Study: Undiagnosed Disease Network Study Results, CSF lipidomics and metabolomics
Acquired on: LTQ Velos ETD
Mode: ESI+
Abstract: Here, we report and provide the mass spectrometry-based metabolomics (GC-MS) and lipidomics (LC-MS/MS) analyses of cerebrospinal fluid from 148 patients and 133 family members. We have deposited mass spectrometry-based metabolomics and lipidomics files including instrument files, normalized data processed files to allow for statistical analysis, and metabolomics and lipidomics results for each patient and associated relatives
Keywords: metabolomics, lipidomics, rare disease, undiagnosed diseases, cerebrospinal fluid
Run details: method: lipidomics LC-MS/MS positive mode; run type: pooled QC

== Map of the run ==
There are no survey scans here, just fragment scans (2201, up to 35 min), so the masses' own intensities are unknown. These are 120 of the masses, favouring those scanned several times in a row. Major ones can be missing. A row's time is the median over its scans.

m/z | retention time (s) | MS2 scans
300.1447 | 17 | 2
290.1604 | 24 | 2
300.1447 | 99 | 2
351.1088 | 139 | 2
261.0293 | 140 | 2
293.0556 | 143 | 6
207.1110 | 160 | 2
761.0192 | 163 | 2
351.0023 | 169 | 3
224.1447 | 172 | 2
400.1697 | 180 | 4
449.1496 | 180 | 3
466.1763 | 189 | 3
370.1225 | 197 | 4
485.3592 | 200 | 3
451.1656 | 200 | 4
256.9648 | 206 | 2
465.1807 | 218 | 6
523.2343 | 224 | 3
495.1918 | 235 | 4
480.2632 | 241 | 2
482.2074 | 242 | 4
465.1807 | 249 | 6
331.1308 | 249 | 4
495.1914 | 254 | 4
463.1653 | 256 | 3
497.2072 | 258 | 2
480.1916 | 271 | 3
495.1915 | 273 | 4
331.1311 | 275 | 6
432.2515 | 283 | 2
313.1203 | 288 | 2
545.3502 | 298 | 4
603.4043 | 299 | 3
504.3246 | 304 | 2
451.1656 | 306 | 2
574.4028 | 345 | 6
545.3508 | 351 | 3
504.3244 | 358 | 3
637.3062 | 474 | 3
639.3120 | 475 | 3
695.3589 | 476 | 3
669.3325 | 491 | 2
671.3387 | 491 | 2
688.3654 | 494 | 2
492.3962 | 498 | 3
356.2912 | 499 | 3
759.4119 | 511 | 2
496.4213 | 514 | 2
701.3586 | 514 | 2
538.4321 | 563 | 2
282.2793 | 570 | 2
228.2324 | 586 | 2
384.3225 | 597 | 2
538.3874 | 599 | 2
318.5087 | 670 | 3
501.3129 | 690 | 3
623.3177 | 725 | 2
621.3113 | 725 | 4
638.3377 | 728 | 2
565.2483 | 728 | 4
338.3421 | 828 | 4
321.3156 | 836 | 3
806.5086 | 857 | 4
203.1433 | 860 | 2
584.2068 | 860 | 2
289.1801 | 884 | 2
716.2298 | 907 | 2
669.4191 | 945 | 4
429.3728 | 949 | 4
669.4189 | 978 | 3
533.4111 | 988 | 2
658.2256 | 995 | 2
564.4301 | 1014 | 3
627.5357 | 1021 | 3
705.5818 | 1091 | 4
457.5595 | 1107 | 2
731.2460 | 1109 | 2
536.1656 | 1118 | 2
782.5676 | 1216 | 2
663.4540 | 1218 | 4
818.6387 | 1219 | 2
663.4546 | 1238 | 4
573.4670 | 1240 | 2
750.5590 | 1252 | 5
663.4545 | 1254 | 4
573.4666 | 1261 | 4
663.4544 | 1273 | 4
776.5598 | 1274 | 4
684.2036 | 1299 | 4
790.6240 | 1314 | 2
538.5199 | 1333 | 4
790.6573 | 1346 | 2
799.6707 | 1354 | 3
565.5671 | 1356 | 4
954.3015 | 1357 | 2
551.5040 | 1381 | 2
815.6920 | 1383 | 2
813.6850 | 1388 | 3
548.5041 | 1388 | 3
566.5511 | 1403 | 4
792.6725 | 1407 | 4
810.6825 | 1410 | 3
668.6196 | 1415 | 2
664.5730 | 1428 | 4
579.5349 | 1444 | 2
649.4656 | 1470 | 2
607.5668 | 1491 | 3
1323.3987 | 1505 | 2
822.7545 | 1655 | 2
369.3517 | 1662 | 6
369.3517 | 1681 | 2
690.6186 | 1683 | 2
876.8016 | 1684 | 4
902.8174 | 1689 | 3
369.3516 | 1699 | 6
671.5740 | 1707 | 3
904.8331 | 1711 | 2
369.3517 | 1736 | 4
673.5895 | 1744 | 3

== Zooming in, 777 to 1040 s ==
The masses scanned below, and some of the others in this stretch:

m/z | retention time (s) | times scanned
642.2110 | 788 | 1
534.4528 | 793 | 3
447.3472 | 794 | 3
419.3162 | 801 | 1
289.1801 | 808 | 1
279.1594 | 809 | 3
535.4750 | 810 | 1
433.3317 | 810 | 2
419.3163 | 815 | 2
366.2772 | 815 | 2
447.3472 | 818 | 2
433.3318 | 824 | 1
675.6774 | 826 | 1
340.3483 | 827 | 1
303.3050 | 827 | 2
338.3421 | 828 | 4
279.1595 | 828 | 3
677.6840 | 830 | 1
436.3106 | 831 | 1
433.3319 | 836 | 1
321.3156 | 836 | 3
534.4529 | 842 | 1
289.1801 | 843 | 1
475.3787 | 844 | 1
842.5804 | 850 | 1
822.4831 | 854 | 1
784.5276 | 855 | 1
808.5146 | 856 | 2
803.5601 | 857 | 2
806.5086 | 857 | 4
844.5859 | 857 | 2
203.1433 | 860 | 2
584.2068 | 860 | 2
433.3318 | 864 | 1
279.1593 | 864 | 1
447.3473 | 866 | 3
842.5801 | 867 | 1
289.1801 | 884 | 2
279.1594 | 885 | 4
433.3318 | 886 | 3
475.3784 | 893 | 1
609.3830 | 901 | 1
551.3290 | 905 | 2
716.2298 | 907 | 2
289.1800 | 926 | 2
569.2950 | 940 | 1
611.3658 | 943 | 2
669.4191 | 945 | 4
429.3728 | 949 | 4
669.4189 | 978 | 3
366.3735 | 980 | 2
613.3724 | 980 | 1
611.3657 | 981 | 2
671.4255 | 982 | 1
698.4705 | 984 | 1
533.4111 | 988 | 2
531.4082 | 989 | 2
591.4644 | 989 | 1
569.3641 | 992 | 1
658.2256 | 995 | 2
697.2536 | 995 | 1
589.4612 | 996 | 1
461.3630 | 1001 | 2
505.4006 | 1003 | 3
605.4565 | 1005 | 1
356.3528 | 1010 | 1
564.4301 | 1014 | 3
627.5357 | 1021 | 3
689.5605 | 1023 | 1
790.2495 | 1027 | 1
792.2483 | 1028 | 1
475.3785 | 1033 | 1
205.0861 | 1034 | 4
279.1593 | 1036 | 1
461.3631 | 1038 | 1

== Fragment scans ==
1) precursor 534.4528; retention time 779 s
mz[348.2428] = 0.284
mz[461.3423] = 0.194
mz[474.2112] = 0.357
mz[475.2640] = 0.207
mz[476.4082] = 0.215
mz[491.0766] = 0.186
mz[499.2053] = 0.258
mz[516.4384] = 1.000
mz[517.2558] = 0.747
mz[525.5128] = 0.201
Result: Tentative composition C33H60NO4+.

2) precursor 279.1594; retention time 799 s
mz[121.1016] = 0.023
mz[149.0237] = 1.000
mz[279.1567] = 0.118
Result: [M+H]+ of C16H22O4; a weak lead is Dibutyl phthalate, CCCCOC(=O)c1ccccc1C(=O)OCCCC or something close to it. Likely class: Benzene and substituted derivatives.
Structure candidates for C16H22O4 [M+H]+, most likely first: Dibutyl phthalate, CCCCOC(=O)c1ccccc1C(=O)OCCCC: 0.37; Octyl hydrogen phthalate, CCCCCCCCOC(=O)c1ccccc1C(=O)O: 0.06; Diisobutyl phthalate, CC(C)COC(=O)c1ccccc1C(=O)OCC(C)C: 0.05; something else: 0.52
Peaks: 149.0237 C8H5O3+ (C8H18O lost); 279.1567 C16H23O4+ precursor

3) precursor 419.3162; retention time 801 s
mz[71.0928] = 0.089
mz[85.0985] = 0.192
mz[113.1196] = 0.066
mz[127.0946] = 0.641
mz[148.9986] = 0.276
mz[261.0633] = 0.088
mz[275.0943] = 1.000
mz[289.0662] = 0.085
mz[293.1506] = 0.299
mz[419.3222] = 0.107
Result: Composition C26H43O4+; not identified further. A better scan would help confirm this. Much of the strong signal is not assigned to this ion.

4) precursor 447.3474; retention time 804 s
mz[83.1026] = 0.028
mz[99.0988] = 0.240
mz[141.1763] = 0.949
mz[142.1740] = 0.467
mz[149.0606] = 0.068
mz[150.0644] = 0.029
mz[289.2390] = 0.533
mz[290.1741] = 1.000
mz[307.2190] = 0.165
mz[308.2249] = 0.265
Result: Tentative composition C28H47O4+. Much of the strong signal is not assigned to this ion.

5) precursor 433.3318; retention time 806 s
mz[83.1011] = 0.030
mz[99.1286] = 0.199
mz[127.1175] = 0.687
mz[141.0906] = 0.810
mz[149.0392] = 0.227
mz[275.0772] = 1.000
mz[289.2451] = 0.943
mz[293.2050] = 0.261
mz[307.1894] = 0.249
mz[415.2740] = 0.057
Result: Tentative composition C27H45O4+. Much of the strong signal is not assigned to this ion.

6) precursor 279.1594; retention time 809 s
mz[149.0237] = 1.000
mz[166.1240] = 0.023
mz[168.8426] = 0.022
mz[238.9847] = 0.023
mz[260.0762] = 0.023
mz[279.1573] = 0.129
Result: [M+H]+ of C16H22O4; a weak lead is Dibutyl phthalate, CCCCOC(=O)c1ccccc1C(=O)OCCCC or something close to it. Likely class: Benzene and substituted derivatives.
Peaks: 149.0237 C8H5O3+ (C8H18O lost); 279.1573 C16H23O4+ precursor

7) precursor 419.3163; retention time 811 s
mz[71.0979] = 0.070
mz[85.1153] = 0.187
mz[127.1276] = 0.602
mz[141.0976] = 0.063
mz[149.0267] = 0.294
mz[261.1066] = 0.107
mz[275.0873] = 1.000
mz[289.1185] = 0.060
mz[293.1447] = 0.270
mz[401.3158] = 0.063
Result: Tentative composition C26H43O4+. A better scan would help confirm this. Much of the strong signal is not assigned to this ion.

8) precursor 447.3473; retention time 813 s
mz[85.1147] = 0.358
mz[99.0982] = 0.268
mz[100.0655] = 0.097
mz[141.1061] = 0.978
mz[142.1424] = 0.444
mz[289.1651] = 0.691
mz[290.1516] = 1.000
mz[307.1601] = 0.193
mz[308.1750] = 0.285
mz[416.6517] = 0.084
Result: Tentative composition C28H47O4+. Much of the strong signal is not assigned to this ion.

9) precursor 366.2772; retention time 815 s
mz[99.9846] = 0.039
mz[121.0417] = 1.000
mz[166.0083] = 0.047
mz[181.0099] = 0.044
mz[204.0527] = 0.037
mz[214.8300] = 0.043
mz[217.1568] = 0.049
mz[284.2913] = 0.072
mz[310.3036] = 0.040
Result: Tentative composition C18H41NO4P+.

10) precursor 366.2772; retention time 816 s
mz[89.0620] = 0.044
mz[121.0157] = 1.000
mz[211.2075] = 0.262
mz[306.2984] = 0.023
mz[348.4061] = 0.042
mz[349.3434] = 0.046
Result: Tentative formulas, best first: C18H41NO4P+, score 0.14.

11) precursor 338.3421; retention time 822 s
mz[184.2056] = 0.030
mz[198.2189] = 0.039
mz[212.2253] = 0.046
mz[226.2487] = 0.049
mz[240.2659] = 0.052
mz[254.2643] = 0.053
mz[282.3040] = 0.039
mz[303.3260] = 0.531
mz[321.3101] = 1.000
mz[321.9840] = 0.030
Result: Composition C22H44NO+; not identified further. A better scan would help confirm this. Much of the strong signal is not assigned to this ion.

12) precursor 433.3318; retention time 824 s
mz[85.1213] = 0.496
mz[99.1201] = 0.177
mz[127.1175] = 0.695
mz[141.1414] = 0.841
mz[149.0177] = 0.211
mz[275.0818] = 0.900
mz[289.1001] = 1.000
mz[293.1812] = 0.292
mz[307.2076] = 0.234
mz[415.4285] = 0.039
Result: Tentative composition C27H45O4+. A better scan would help confirm this. Much of the strong signal is not assigned to this ion.

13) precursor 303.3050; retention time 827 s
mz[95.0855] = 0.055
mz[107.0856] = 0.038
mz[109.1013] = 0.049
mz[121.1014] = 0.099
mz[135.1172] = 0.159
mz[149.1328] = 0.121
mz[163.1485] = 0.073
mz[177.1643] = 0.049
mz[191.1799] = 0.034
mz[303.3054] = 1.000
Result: Composition C22H39+; not identified further.
Peaks: 95.0855 C7H11+; 107.0856 C8H11+ (C14H28 lost); 109.1013 C8H13+ (C14H26 lost); 121.1014 C9H13+ (C13H26 lost); 135.1172 C10H15+ (C12H24 lost); 149.1328 C11H17+ (C11H22 lost); 163.1485 C12H19+ (C10H20 lost); 177.1643 C13H21+ (C9H18 lost); 191.1799 C14H23+ (C8H16 lost); 303.3054 C22H39+ precursor

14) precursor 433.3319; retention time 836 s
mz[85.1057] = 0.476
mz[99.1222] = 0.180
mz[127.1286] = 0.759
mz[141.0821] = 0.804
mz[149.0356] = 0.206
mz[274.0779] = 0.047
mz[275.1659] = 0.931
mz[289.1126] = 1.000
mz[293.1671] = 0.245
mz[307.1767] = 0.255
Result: Tentative composition C27H45O4+. A better scan would help confirm this. Much of the strong signal is not assigned to this ion.

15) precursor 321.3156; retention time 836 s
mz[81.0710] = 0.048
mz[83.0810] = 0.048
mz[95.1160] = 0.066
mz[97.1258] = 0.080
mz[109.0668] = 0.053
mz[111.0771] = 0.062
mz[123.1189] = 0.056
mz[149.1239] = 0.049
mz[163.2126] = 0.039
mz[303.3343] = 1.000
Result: Composition C22H41O+; not identified further. A better scan would help confirm this. Much of the strong signal is not assigned to this ion.

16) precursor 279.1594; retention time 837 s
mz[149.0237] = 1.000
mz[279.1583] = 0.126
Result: Likely formula C16H22O4 ([M+H]+, ion C16H23O4+). Likely class: Benzene and substituted derivatives.
Structure candidates for C16H22O4 [M+H]+, most likely first: Dibutyl phthalate, CCCCOC(=O)c1ccccc1C(=O)OCCCC: 0.34; Diisobutyl phthalate, CC(C)COC(=O)c1ccccc1C(=O)OCC(C)C: 0.07; Octyl hydrogen phthalate, CCCCCCCCOC(=O)c1ccccc1C(=O)O: 0.07; something else: 0.52
Peaks: 149.0237 C8H5O3+ (C8H18O lost); 279.1583 C16H23O4+ precursor

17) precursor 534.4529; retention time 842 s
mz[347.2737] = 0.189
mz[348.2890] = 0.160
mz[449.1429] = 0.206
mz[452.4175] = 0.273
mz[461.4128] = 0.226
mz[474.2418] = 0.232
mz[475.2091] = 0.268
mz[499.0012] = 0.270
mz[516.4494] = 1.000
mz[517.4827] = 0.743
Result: Tentative composition C33H60NO4+.

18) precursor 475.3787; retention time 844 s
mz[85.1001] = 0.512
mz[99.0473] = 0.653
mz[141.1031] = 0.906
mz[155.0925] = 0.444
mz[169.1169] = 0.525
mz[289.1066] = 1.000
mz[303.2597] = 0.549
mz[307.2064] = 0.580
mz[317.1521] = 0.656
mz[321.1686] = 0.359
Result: Fragments with one fitting formula: 155.0925 C6H11N4O+, 141.1031 C7H13N2O+.

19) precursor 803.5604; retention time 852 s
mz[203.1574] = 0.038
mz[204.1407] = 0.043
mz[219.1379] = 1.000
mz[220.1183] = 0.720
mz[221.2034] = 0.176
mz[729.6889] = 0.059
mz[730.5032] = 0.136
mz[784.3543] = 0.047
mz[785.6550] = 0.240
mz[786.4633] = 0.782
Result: Tentative composition C48H73N4O6+. The selected precursor is its M+2 isotope peak.

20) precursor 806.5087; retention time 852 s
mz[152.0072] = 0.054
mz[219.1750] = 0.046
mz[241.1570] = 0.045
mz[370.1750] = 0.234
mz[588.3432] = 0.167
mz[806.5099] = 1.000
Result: [M+Na]+ of C48H69N3O6; a weak lead is CC(C)Cc1cc(Cn2c(=O)n(Cc3cc(CC(C)C)c(O)c(C(C)(C)C)c3)c(=O)n(Cc3cc(CC(C)C)c(O)c(C(C)(C)C)c3)c2=O)cc(C(C)(C)C)c1O or something close to it. Likely class: Benzene and substituted derivatives.
Peaks: 152.0072 C3H3N3NaO3+; 219.1750 C15H23O+; 241.1570 C15H22NaO+; 370.1750 C18H25N3NaO4+; 806.5099 C48H69N3NaO6+ precursor

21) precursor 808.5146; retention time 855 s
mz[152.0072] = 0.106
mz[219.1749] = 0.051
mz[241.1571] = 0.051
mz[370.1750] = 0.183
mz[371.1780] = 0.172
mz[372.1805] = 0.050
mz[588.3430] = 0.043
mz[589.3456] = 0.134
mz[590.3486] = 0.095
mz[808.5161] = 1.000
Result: Tentative composition C48H69N3NaO6+. The selected precursor is its M+2 isotope peak.

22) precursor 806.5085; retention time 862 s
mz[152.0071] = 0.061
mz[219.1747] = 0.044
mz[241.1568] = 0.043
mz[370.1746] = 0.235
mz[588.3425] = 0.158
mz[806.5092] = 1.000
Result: [M+Na]+ of C48H69N3O6; a weak lead is CC(C)Cc1cc(Cn2c(=O)n(Cc3cc(CC(C)C)c(O)c(C(C)(C)C)c3)c(=O)n(Cc3cc(CC(C)C)c(O)c(C(C)(C)C)c3)c2=O)cc(C(C)(C)C)c1O or something close to it. Likely class: Benzene and substituted derivatives.
Peaks: 152.0071 C3H3N3NaO3+; 219.1747 C15H23O+; 241.1568 C15H22NaO+; 370.1746 C18H25N3NaO4+; 806.5092 C48H69N3NaO6+ precursor

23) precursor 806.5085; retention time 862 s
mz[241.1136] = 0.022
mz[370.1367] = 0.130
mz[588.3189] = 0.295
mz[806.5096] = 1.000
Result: Likely formula C48H69N3O6 ([M+Na]+, ion C48H69N3NaO6+). Likely class: Benzene and substituted derivatives. A better scan would help confirm this.
Peaks: 370.1367 C17H21N3NaO5+; 588.3189 C36H43N3NaO3+; 806.5096 C48H69N3NaO6+ precursor

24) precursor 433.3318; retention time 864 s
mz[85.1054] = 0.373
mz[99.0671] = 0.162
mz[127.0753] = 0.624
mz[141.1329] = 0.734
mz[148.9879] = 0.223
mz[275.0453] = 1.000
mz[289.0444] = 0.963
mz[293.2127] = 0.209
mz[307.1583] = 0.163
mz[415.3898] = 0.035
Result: Fragments with one fitting formula: 127.0753 C7H11O2+, 99.0671 C3H7N4+.

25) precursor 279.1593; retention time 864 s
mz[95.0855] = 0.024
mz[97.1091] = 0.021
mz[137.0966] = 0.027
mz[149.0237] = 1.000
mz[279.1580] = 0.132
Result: [M+H]+ of C16H22O4; a weak lead is Dibutyl phthalate, CCCCOC(=O)c1ccccc1C(=O)OCCCC or something close to it. Likely class: Benzene and substituted derivatives.
Peaks: 149.0237 C8H5O3+ (C8H18O lost); 279.1580 C16H23O4+ precursor

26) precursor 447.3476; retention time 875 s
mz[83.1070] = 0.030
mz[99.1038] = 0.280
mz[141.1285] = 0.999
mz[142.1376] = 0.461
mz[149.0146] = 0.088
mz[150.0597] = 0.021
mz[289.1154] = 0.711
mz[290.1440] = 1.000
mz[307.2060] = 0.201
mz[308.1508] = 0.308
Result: Tentative composition C28H47O4+. Much of the strong signal is not assigned to this ion.

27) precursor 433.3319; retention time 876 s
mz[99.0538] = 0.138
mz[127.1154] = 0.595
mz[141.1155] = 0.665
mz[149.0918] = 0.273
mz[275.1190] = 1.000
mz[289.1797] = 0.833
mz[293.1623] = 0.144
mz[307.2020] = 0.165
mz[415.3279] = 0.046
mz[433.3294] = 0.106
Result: Tentative composition C27H45O4+. Much of the strong signal is not assigned to this ion.

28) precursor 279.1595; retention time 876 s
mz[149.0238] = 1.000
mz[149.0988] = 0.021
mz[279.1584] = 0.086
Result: [M+H]+ of C16H22O4; a weak lead is Dibutyl phthalate, CCCCOC(=O)c1ccccc1C(=O)OCCCC or something close to it. Likely class: Benzene and substituted derivatives.
Peaks: 149.0238 C8H5O3+ (C8H18O lost); 279.1584 C16H23O4+ precursor

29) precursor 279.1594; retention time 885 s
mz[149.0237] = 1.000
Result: [M+H]+ of C16H22O4; a weak lead is Dibutyl phthalate, CCCCOC(=O)c1ccccc1C(=O)OCCCC or something close to it. Likely class: Benzene and substituted derivatives.
Structure candidates for C16H22O4 [M+H]+, most likely first: Dibutyl phthalate, CCCCOC(=O)c1ccccc1C(=O)OCCCC: 0.37; Octyl hydrogen phthalate, CCCCCCCCOC(=O)c1ccccc1C(=O)O: 0.07; Diisobutyl phthalate, CC(C)COC(=O)c1ccccc1C(=O)OCC(C)C: 0.06; something else: 0.50
Peaks: 149.0237 C8H5O3+ (C8H18O lost)

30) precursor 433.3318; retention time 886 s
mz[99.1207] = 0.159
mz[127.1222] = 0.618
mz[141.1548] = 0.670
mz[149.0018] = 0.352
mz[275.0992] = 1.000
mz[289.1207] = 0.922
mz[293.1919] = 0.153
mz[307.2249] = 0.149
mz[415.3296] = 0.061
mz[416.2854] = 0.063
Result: Tentative composition C27H45O4+. A better scan would help confirm this. Much of the strong signal is not assigned to this ion.

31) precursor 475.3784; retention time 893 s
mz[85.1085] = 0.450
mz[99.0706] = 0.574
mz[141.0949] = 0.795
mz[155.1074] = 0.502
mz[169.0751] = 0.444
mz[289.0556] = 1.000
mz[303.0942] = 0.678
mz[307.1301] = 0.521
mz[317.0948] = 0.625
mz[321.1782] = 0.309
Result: Tentative composition C30H51O4+. Much of the strong signal is not assigned to this ion.

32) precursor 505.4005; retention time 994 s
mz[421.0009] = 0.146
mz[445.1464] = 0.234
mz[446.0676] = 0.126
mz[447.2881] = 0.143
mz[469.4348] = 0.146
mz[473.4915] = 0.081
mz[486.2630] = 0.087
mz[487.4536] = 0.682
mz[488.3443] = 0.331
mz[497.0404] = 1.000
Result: Tentative composition C30H53N2O4+. A better scan would help confirm this. Much of the strong signal is not assigned to this ion.

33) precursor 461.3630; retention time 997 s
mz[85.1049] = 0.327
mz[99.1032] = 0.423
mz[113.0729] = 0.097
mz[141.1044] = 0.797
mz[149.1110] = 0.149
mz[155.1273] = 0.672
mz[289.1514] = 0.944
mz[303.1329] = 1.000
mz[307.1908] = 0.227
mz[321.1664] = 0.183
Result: Tentative composition C29H49O4+. A better scan would help confirm this. Much of the strong signal is not assigned to this ion.

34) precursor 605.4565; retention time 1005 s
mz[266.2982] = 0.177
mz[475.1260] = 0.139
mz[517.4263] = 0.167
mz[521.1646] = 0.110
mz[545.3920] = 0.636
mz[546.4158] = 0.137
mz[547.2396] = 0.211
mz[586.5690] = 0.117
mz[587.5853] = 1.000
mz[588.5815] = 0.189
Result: Tentative composition C32H65N2O6S+. This ion alone may not settle the call.

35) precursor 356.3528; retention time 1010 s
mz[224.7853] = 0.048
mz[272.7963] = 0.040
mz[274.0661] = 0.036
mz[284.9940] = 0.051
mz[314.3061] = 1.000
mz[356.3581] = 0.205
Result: Likely formula C22H45NO2 ([M+H]+, ion C22H46NO2+). Likely class: Carboxylic acids and derivatives.
Peaks: 314.3061 C19H40NO2+ (C3H6 lost)

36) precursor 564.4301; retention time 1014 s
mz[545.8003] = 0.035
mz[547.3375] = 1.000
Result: Composition C30H62NO6S+; not identified further. A better scan would help confirm this. Much of the strong signal is not assigned to this ion.

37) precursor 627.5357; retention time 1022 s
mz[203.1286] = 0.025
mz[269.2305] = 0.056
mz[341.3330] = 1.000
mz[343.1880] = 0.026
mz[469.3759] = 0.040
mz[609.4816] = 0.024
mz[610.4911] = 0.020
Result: Composition C41H71O4+; not identified further. A better scan would help confirm this. Much of the strong signal is not assigned to this ion.

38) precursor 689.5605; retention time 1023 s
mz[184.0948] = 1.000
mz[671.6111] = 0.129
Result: Tentative composition C38H78N2O6P+. A better scan would help confirm this.

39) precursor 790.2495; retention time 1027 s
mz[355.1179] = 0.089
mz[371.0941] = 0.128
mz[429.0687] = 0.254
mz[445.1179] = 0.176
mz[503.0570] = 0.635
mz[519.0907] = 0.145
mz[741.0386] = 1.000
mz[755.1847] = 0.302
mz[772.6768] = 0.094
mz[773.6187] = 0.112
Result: Likely siloxane background ion. A better scan would help confirm this.

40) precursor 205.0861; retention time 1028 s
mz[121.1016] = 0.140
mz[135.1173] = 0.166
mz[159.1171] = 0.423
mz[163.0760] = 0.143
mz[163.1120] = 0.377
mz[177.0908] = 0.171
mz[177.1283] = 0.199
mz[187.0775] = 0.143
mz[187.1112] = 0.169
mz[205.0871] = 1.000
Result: Tentative composition C12H13O3+. A better scan would help confirm this.

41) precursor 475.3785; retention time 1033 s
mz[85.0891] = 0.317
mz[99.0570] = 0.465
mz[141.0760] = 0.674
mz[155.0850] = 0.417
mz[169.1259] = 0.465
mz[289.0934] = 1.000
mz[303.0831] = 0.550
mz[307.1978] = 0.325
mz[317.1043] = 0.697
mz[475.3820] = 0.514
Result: Tentative composition C30H51O4+. A better scan would help confirm this. Much of the strong signal is not assigned to this ion.

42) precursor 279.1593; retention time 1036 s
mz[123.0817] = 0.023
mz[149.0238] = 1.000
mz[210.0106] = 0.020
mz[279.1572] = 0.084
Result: [M+H]+ of C16H22O4; a weak lead is Dibutyl phthalate, CCCCOC(=O)c1ccccc1C(=O)OCCCC or something close to it. Likely class: Benzene and substituted derivatives.
Peaks: 149.0238 C8H5O3+ (C8H18O lost); 279.1572 C16H23O4+ precursor

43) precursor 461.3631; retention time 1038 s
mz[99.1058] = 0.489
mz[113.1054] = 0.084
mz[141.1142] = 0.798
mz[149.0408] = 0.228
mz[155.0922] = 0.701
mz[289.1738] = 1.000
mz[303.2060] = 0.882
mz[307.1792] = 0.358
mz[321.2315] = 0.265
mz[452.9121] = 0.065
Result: Tentative composition C29H49O4+. A better scan would help confirm this. Much of the strong signal is not assigned to this ion.

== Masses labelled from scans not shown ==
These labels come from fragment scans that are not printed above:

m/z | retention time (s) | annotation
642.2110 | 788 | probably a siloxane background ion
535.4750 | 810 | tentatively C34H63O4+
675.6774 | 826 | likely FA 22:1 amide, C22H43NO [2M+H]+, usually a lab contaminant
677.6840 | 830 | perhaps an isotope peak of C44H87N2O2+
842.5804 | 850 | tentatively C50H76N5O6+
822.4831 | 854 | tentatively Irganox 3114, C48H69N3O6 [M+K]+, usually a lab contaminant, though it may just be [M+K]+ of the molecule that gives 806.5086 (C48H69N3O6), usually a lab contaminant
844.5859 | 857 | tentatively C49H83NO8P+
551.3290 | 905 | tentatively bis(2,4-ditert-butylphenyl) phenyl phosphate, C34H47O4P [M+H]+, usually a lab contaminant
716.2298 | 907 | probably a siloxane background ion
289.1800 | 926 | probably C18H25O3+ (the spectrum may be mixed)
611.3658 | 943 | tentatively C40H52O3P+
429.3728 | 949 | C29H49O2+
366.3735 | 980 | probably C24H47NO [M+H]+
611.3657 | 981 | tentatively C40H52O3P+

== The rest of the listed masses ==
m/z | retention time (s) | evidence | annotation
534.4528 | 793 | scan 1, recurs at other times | tentatively C33H60NO4+ (perhaps background, or a peak's tail)
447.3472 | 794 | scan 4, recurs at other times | tentatively C28H47O4+ (the spectrum may be mixed) (perhaps background, or a peak's tail)
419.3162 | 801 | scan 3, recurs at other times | probably C26H43O4+ (the spectrum may be mixed) (perhaps background, or a peak's tail)
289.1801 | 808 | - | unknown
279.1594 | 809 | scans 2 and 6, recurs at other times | tentatively Dibutyl phthalate or an isomer, C16H22O4 [M+H]+, usually a lab contaminant (perhaps background, or a peak's tail)
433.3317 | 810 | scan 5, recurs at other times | tentatively C27H45O4+ (the spectrum may be mixed) (perhaps background, or a peak's tail)
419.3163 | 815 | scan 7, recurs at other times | tentatively C26H43O4+ (the spectrum may be mixed) (perhaps background, or a peak's tail)
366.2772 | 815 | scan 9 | tentatively C18H41NO4P+
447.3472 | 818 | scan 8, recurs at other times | tentatively C28H47O4+ (the spectrum may be mixed) (perhaps background, or a peak's tail)
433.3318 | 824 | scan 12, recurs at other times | tentatively C27H45O4+ (the spectrum may be mixed) (perhaps background, or a peak's tail)
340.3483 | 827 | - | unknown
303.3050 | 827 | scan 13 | C22H39+
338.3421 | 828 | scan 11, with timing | probably [M+H]+ of the molecule that gives 675.6774 (likely FA 22:1 amide), usually a lab contaminant
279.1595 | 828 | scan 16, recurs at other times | probably C16H22O4 [M+H]+ (perhaps background, or a peak's tail)
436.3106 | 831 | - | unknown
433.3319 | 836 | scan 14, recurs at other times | tentatively C27H45O4+ (the spectrum may be mixed) (perhaps background, or a peak's tail)
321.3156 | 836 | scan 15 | probably C22H41O+ (the spectrum may be mixed)
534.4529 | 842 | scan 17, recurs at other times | tentatively C33H60NO4+ (perhaps background, or a peak's tail)
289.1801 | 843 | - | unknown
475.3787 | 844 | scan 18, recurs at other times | unknown (perhaps background, or a peak's tail)
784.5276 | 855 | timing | probably [M+H]+ of the molecule that gives 806.5086 (C48H69N3O6), usually a lab contaminant
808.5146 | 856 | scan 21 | perhaps an isotope peak of C48H69N3NaO6+
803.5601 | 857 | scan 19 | perhaps an isotope peak of C48H73N4O6+
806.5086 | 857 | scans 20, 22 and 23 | tentatively CC(C)Cc1cc(Cn2c(=O)n(Cc3cc(CC(C)C)c(O)c(C(C)(C)C)c3)c(=O)n(Cc3cc(CC(C)C)c(O)c(C(C)(C)C)c3)c2=O)cc(C(C)(C)C)c1O or an isomer, C48H69N3O6 [M+Na]+, usually a lab contaminant
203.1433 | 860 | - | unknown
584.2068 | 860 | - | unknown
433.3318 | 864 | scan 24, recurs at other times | unknown (perhaps background, or a peak's tail)
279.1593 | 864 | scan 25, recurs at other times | tentatively Dibutyl phthalate or an isomer, C16H22O4 [M+H]+, usually a lab contaminant (perhaps background, or a peak's tail)
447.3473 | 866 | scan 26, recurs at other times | tentatively C28H47O4+ (the spectrum may be mixed) (perhaps background, or a peak's tail)
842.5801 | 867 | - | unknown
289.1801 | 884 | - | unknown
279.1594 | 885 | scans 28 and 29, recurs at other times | tentatively Dibutyl phthalate or an isomer, C16H22O4 [M+H]+, usually a lab contaminant (perhaps background, or a peak's tail)
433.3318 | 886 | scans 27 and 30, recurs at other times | tentatively C27H45O4+ (the spectrum may be mixed) (perhaps background, or a peak's tail)
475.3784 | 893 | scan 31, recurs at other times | tentatively C30H51O4+ (the spectrum may be mixed) (perhaps background, or a peak's tail)
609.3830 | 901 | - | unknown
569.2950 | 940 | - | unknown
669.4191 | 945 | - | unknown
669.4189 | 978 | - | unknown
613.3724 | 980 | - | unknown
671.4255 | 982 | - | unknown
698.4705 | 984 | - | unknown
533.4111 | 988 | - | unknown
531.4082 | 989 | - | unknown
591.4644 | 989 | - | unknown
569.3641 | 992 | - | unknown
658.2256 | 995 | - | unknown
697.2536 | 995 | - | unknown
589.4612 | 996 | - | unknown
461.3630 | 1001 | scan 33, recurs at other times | tentatively C29H49O4+ (the spectrum may be mixed) (perhaps background, or a peak's tail)
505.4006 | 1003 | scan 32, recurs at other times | tentatively C30H53N2O4+ (the spectrum may be mixed) (perhaps background, or a peak's tail)
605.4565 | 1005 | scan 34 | tentatively C32H65N2O6S+
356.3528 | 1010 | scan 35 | probably C22H45NO2 [M+H]+
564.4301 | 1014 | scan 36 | probably C30H62NO6S+ (the spectrum may be mixed)
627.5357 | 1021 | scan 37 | probably C41H71O4+ (the spectrum may be mixed)
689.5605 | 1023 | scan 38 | tentatively C38H78N2O6P+
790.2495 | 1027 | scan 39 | probably a siloxane background ion
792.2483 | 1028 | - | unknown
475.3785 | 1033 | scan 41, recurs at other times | tentatively C30H51O4+ (the spectrum may be mixed) (perhaps background, or a peak's tail)
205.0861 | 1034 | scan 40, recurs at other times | tentatively C12H13O3+ (perhaps background, or a peak's tail)
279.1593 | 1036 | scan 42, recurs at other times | tentatively Dibutyl phthalate or an isomer, C16H22O4 [M+H]+, usually a lab contaminant (perhaps background, or a peak's tail)
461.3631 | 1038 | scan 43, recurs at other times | tentatively C29H49O4+ (the spectrum may be mixed) (perhaps background, or a peak's tail)

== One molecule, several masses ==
- At 826 s, 2 masses probably come from one molecule, likely FA 22:1 amide (C22H43NO), usually a lab contaminant: 675.6774 [2M+H]+ and 338.3421 [M+H]+.
- At 857 s, 2 masses probably come from one molecule, tentatively CC(C)Cc1cc(Cn2c(=O)n(Cc3cc(CC(C)C)c(O)c(C(C)(C)C)c3)c(=O)n(Cc3cc(CC(C)C)c(O)c(C(C)(C)C)c3)c2=O)cc(C(C)(C)C)c1O or an isomer (C48H69N3O6), usually a lab contaminant: 806.5086 [M+Na]+ and 784.5276 [M+H]+.